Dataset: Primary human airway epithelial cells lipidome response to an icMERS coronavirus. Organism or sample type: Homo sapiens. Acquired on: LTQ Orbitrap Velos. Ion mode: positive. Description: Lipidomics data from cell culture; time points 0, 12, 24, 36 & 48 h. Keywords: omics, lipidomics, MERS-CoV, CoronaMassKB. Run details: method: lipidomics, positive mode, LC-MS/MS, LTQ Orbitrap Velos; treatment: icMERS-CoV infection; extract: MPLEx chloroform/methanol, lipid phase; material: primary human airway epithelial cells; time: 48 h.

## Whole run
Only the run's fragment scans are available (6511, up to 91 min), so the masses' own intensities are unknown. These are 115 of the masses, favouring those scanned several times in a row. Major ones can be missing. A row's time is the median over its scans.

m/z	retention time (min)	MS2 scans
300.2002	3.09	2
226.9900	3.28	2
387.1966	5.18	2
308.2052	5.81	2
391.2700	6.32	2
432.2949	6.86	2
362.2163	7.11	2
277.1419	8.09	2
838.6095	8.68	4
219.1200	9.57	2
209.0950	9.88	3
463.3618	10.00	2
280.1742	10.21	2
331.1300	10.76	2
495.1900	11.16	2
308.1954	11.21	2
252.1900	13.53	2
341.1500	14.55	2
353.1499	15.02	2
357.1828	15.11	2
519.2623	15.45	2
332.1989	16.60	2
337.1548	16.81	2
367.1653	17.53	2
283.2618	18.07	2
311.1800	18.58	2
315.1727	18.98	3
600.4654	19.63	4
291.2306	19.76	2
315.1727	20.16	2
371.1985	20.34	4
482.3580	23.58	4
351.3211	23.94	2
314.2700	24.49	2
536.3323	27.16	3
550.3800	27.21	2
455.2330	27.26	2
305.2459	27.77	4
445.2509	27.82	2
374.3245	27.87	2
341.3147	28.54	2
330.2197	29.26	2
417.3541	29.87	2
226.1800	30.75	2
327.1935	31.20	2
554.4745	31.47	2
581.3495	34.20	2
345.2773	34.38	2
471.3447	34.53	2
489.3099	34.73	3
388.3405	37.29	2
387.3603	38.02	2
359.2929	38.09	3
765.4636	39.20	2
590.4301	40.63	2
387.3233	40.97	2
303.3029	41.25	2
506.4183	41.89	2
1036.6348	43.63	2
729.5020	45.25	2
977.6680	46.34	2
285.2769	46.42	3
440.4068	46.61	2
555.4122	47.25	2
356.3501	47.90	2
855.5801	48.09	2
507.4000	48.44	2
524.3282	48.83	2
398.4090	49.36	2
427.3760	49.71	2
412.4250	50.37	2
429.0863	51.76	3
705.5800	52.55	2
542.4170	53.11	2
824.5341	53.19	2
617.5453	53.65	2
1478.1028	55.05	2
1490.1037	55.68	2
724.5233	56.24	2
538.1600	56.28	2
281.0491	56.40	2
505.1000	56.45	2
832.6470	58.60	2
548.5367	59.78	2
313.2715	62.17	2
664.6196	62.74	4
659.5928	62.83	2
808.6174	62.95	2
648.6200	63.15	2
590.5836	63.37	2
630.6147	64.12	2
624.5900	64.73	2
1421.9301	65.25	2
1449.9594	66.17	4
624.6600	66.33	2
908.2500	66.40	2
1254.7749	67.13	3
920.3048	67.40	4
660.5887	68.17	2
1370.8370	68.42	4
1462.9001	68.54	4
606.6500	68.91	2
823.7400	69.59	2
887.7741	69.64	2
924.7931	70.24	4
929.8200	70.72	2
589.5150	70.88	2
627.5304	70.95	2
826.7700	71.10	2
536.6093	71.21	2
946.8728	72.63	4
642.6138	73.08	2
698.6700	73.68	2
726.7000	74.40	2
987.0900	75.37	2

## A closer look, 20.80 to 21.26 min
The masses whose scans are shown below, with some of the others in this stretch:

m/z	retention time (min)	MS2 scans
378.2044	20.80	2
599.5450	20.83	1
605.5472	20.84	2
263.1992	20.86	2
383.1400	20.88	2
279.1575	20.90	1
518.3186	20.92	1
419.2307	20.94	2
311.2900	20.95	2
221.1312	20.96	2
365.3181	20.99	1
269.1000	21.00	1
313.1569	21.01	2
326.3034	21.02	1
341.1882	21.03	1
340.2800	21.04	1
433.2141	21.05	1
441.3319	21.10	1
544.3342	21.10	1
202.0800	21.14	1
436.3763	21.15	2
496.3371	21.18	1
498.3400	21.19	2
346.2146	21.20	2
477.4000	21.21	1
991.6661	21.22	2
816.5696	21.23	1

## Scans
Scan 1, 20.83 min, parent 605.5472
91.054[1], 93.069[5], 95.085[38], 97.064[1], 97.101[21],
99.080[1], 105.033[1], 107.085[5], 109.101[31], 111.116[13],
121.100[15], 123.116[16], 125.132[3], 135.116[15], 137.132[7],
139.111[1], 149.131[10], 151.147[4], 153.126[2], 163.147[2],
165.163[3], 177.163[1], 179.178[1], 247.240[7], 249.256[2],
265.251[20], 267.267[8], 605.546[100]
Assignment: Ion C39H73O4+, likely [M+H-H2O]+ of C39H74O5; structure open.
Assigned peaks: 93.069 C7H9+ | 95.085 C7H11+ | 97.101 C7H13+ | 107.085 C8H11+ | 109.101 C8H13+ | 111.116 C8H15+ | 121.100 C9H13+ | 123.116 C9H15+ | 125.132 C9H17+ | 135.116 C10H15+ | 137.132 C10H17+ | 149.131 C11H17+ | 151.147 C11H19+ | 153.126 C10H17O+ | 163.147 C12H19+ | 165.163 C12H21+ | 247.240 C18H31+ | 249.256 C18H33+ | 265.251 C18H33O+ | 267.267 C18H35O+ | 605.546 C39H73O4+ precursor

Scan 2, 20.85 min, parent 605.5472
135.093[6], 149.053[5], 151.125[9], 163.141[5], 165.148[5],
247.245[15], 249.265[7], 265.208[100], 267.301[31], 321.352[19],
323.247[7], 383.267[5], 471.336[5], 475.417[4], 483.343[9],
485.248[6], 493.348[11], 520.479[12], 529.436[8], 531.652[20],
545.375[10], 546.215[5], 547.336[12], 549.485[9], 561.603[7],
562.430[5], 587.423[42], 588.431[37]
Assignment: Composition C39H73O4+; not identified further. This scan alone may not settle the call.

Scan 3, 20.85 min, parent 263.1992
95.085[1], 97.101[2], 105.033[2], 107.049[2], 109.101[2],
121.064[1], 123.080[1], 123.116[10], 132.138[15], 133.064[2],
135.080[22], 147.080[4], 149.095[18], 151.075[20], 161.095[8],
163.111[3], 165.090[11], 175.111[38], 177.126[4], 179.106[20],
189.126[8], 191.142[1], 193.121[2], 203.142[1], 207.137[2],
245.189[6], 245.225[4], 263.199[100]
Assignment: Composition C17H27O2+; not identified further.
Assigned peaks: 97.101 C7H13+ | 105.033 C7H5O+ | 107.049 C7H7O+ | 123.116 C9H15+ | 133.064 C9H9O+ | 135.080 C9H11O+ | 147.080 C10H11O+ | 149.095 C10H13O+ | 151.075 C9H11O2+ | 161.095 C11H13O+ | 163.111 C11H15O+ | 165.090 C10H13O2+ loss of C7H14 | 175.111 C12H15O+ loss of C5H12O | 177.126 C12H17O+ loss of C5H10O | 179.106 C11H15O2+ loss of C6H12 | 189.126 C13H17O+ loss of C4H10O | 193.121 C12H17O2+ loss of C5H10 | 207.137 C13H19O2+ loss of C4H8 | 245.189 C17H25O+ loss of H2O | 263.199 C17H27O2+ precursor

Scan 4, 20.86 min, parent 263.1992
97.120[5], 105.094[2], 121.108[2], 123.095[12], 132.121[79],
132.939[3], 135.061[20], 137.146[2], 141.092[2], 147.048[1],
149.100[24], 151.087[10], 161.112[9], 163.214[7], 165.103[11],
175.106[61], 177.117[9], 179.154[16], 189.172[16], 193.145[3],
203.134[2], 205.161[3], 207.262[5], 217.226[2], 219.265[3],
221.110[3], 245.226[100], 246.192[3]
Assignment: Composition C17H27O2+; not identified further. This scan alone may not settle the call. Some main peaks are unassigned, so the spectrum may be mixed.

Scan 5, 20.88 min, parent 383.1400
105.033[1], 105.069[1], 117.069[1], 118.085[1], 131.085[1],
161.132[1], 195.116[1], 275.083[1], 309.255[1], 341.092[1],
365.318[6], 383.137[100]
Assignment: Small ions: 161.132 C12H17+, 131.085 C10H11+, 118.085 C5H12NO2+, 117.069 C9H9+, 105.069 C8H9+. No formula scored well. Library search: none.

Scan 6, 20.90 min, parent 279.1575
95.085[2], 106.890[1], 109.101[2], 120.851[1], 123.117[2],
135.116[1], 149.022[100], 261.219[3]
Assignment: Ion C16H23O4+, likely [M+H]+ of C16H22O4; structure open. Class: Benzene and substituted derivatives.
Assigned peaks: 149.022 C8H5O3+

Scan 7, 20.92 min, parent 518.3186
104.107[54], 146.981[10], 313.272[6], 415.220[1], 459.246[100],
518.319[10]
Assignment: Likely the lipid LPC 16:0 (C24H50NO7P, [M+Na]+).
Assigned peaks: 104.107 C5H14NO+ | 146.981 C2H5NaO4P+ | 313.272 C19H37O3+ | 459.246 C21H41NaO7P+ loss of C3H9N | 518.319 C24H50NNaO7P+ precursor

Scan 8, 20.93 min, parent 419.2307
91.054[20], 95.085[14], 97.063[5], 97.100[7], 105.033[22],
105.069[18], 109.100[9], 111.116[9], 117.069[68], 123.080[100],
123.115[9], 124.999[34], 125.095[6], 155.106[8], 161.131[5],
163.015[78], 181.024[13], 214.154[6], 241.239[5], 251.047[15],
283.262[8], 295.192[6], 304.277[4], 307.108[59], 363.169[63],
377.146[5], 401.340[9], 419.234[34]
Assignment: Losses from the precursor: C4H8 to 363.169. Small ions: 161.131 C12H17+, 155.106 C9H15O2+, 123.115 C9H15+, 117.069 C9H9+, 111.116 C8H15+, 109.100 C8H13+, 105.069 C8H9+, 97.100 C7H13+, 95.085 C7H11+, 91.054 C7H7+. Commonly read as 91.054 (benzyl or tropylium), though other structures fit. No formula scored well. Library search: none.

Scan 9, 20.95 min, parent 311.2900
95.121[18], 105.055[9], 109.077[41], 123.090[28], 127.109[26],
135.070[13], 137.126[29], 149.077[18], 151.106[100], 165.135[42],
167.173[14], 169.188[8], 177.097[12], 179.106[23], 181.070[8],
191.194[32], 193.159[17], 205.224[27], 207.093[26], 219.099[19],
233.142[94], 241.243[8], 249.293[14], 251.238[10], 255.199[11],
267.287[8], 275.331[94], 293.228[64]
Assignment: No formula scored well. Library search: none.

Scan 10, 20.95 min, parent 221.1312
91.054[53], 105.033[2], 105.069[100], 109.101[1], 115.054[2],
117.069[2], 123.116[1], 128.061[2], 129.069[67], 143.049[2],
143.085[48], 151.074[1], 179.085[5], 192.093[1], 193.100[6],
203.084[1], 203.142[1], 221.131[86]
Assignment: Composition C17H17+; not identified further.
Assigned peaks: 91.054 C7H7+ | 105.069 C8H9+ | 129.069 C10H9+ loss of C7H8 | 143.085 C11H11+ loss of C6H6 | 179.085 C14H11+ loss of C3H6 | 193.100 C15H13+ loss of C2H4 | 221.131 C17H17+ precursor

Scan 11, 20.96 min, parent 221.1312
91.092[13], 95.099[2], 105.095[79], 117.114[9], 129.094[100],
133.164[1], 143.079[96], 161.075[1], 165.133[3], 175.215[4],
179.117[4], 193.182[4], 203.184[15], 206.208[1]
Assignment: Composition C17H17+; not identified further. This scan alone may not settle the call. Some main peaks are unassigned, so the spectrum may be mixed.

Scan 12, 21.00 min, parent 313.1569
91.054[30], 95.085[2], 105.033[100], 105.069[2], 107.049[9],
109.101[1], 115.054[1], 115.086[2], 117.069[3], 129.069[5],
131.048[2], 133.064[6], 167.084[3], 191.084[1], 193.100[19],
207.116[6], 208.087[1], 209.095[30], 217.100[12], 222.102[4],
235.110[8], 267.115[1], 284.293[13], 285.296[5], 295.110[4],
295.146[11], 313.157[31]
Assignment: Composition C23H21O+; not identified further.
Assigned peaks: 91.054 C7H7+ | 105.033 C7H5O+ | 107.049 C7H7O+ | 129.069 C10H9+ | 133.064 C9H9O+ | 193.100 C15H13+ | 207.116 C16H15+ | 209.095 C15H13O+ | 217.100 C17H13+ loss of C6H8O | 235.110 C17H15O+ loss of C6H6 | 295.146 C23H19+ loss of H2O | 313.157 C23H21O+ precursor

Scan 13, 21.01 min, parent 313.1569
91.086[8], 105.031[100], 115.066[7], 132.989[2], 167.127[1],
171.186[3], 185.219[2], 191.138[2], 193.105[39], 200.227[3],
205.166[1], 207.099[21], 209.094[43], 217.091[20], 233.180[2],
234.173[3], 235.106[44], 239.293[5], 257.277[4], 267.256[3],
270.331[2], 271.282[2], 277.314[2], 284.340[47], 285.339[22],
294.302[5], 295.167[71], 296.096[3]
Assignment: Composition C23H21O+; not identified further. This scan alone may not settle the call. Some main peaks are unassigned, so the spectrum may be mixed.

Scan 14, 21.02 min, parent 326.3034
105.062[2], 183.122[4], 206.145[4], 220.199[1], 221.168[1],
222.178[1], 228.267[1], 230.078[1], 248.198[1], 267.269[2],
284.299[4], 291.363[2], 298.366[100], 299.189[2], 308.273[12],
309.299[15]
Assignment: Composition C20H40NO2+; not identified further. Some main peaks are unassigned, so the spectrum may be mixed.

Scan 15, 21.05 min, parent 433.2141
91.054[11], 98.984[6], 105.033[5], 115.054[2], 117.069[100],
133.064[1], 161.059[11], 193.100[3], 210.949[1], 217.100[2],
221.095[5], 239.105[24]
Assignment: Candidate ion formulas, none certain: C31H29O2+ 0.50; C19H33N2O9+ 0.08. Assuming C31H29O2+: assigned ions: 239.105 C16H15O2+, 221.095 C16H13O+, 161.059 C10H9O2+, 117.069 C9H9+, 105.033 C7H5O+, 91.054 C7H7+. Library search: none.

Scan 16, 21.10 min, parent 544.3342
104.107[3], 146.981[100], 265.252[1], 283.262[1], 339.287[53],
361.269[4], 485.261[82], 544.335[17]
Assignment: Ion C26H52NNaO7P+, likely [M+Na]+ of C26H52NO7P; structure open. Class: Glycerophospholipids.
Assigned peaks: 146.981 C2H5NaO4P+ | 339.287 C21H39O3+ | 361.269 C21H38NaO3+ | 485.261 C23H43NaO7P+ loss of C3H9N | 544.335 C26H52NNaO7P+ precursor

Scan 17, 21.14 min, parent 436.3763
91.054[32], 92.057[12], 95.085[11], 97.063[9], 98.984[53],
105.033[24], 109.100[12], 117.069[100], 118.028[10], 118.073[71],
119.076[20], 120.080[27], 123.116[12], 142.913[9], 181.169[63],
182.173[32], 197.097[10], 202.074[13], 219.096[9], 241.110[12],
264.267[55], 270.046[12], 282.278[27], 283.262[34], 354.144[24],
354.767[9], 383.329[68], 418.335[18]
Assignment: Tentative composition C27H50NO3+. This scan alone may not settle the call.
Assigned peaks: 91.054 C7H7+ | 95.085 C7H11+ | 105.033 C7H5O+ | 109.100 C8H13+ | 117.069 C9H9+ | 123.116 C9H15+ | 264.267 C18H34N+ | 282.278 C18H36NO+ | 283.262 C18H35O2+ | 383.329 C27H43O+ loss of 2 H2O + NH3

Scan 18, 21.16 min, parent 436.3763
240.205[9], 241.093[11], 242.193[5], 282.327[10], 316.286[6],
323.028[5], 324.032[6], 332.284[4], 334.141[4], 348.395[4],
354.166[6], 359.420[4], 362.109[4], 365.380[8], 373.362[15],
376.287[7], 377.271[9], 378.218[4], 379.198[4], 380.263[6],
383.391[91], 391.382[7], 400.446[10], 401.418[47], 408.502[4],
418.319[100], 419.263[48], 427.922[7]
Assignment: Tentative composition C27H50NO3+. This scan alone may not settle the call. Some main peaks are unassigned, so the spectrum may be mixed.

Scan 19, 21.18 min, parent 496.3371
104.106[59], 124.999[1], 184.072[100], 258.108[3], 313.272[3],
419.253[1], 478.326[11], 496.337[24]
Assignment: LPC 16:0, C24H50NO7P, [M+H]+; lysophosphatidylcholine by its class-specific fragments.
Assigned peaks: 104.106 C5H14NO+ | 184.072 C5H15NO4P+ | 478.326 C24H49NO6P+ loss of H2O | 496.337 C24H51NO7P+ precursor

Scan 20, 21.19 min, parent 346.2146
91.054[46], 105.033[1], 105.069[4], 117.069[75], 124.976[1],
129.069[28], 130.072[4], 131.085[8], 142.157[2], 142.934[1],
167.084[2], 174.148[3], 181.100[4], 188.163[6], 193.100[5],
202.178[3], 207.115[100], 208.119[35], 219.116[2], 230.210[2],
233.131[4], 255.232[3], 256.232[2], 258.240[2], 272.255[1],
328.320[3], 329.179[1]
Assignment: Tentative composition C24H28NO+.
Assigned peaks: 91.054 C7H7+ | 117.069 C9H9+ | 129.069 C10H9+ | 131.085 C10H11+ | 181.100 C14H13+ | 193.100 C15H13+ | 207.115 C16H15+ | 233.131 C18H17+

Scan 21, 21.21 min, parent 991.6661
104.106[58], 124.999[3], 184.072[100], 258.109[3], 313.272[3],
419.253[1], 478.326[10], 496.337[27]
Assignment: Comes out with scan 19, and together they fit one molecule, C24H50NO7P, as [M+H]+ there and [2M+H]+ here. The ion is then C48H101N2O14P2+.
Assigned peaks: 104.106 C5H14NO+ | 184.072 C5H15NO4P+

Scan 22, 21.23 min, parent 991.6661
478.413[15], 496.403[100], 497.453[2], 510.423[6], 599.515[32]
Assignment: Appears at about the same time as scan 19, and the two masses fit one molecule, C24H50NO7P, as [M+H]+ there and [2M+H]+ here. That would make the ion C48H101N2O14P2+.
Assigned peaks: 510.423 C27H61NO5P+

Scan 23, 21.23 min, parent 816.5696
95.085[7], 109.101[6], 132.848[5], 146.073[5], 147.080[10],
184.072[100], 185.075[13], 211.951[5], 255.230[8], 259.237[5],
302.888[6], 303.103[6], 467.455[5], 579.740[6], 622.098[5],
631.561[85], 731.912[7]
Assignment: Lipid: PS 38:2 (C44H82NO10P, [M+H]+).
Assigned peaks: 95.085 C7H11+ | 109.101 C8H13+ | 147.080 C10H11O+ | 255.230 C16H31O2+ | 631.561 C41H75O4+

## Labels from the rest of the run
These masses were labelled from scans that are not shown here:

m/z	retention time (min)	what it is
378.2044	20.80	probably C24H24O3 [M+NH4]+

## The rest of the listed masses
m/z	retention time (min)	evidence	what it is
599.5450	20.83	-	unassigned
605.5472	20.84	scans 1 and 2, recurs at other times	probably C39H74O5 [M+H-H2O]+ (perhaps background, or a peak's tail)
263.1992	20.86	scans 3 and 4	C17H27O2+
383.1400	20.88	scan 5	unassigned
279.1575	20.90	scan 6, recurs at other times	probably C16H22O4 [M+H]+ (perhaps background, or a peak's tail)
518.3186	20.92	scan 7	likely LPC 16:0, C24H50NO7P [M+Na]+
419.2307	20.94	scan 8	unassigned
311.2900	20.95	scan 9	unassigned
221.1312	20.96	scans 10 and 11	C17H17+
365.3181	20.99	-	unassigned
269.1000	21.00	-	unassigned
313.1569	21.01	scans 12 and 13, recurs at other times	C23H21O+ (perhaps background, or a peak's tail)
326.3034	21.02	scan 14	probably C20H40NO2+ (the spectrum may be mixed)
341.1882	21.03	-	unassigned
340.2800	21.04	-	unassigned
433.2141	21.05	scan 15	unassigned
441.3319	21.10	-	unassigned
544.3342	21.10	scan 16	probably C26H52NO7P [M+Na]+
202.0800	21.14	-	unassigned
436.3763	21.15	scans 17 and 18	tentatively C27H50NO3+
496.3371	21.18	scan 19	LPC 16:0, C24H50NO7P [M+H]+
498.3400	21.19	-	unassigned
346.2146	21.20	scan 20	tentatively C24H28NO+
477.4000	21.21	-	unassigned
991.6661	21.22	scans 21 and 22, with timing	probably [2M+H]+ of the molecule that gives 496.3371 (LPC 16:0)
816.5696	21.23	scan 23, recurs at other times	PS 38:2, C44H82NO10P [M+H]+ (perhaps background, or a peak's tail)

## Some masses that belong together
- At 21.18 min, 2 masses probably come from one molecule, LPC 16:0 (C24H50NO7P): 496.3371 [M+H]+ and 991.6661 [2M+H]+.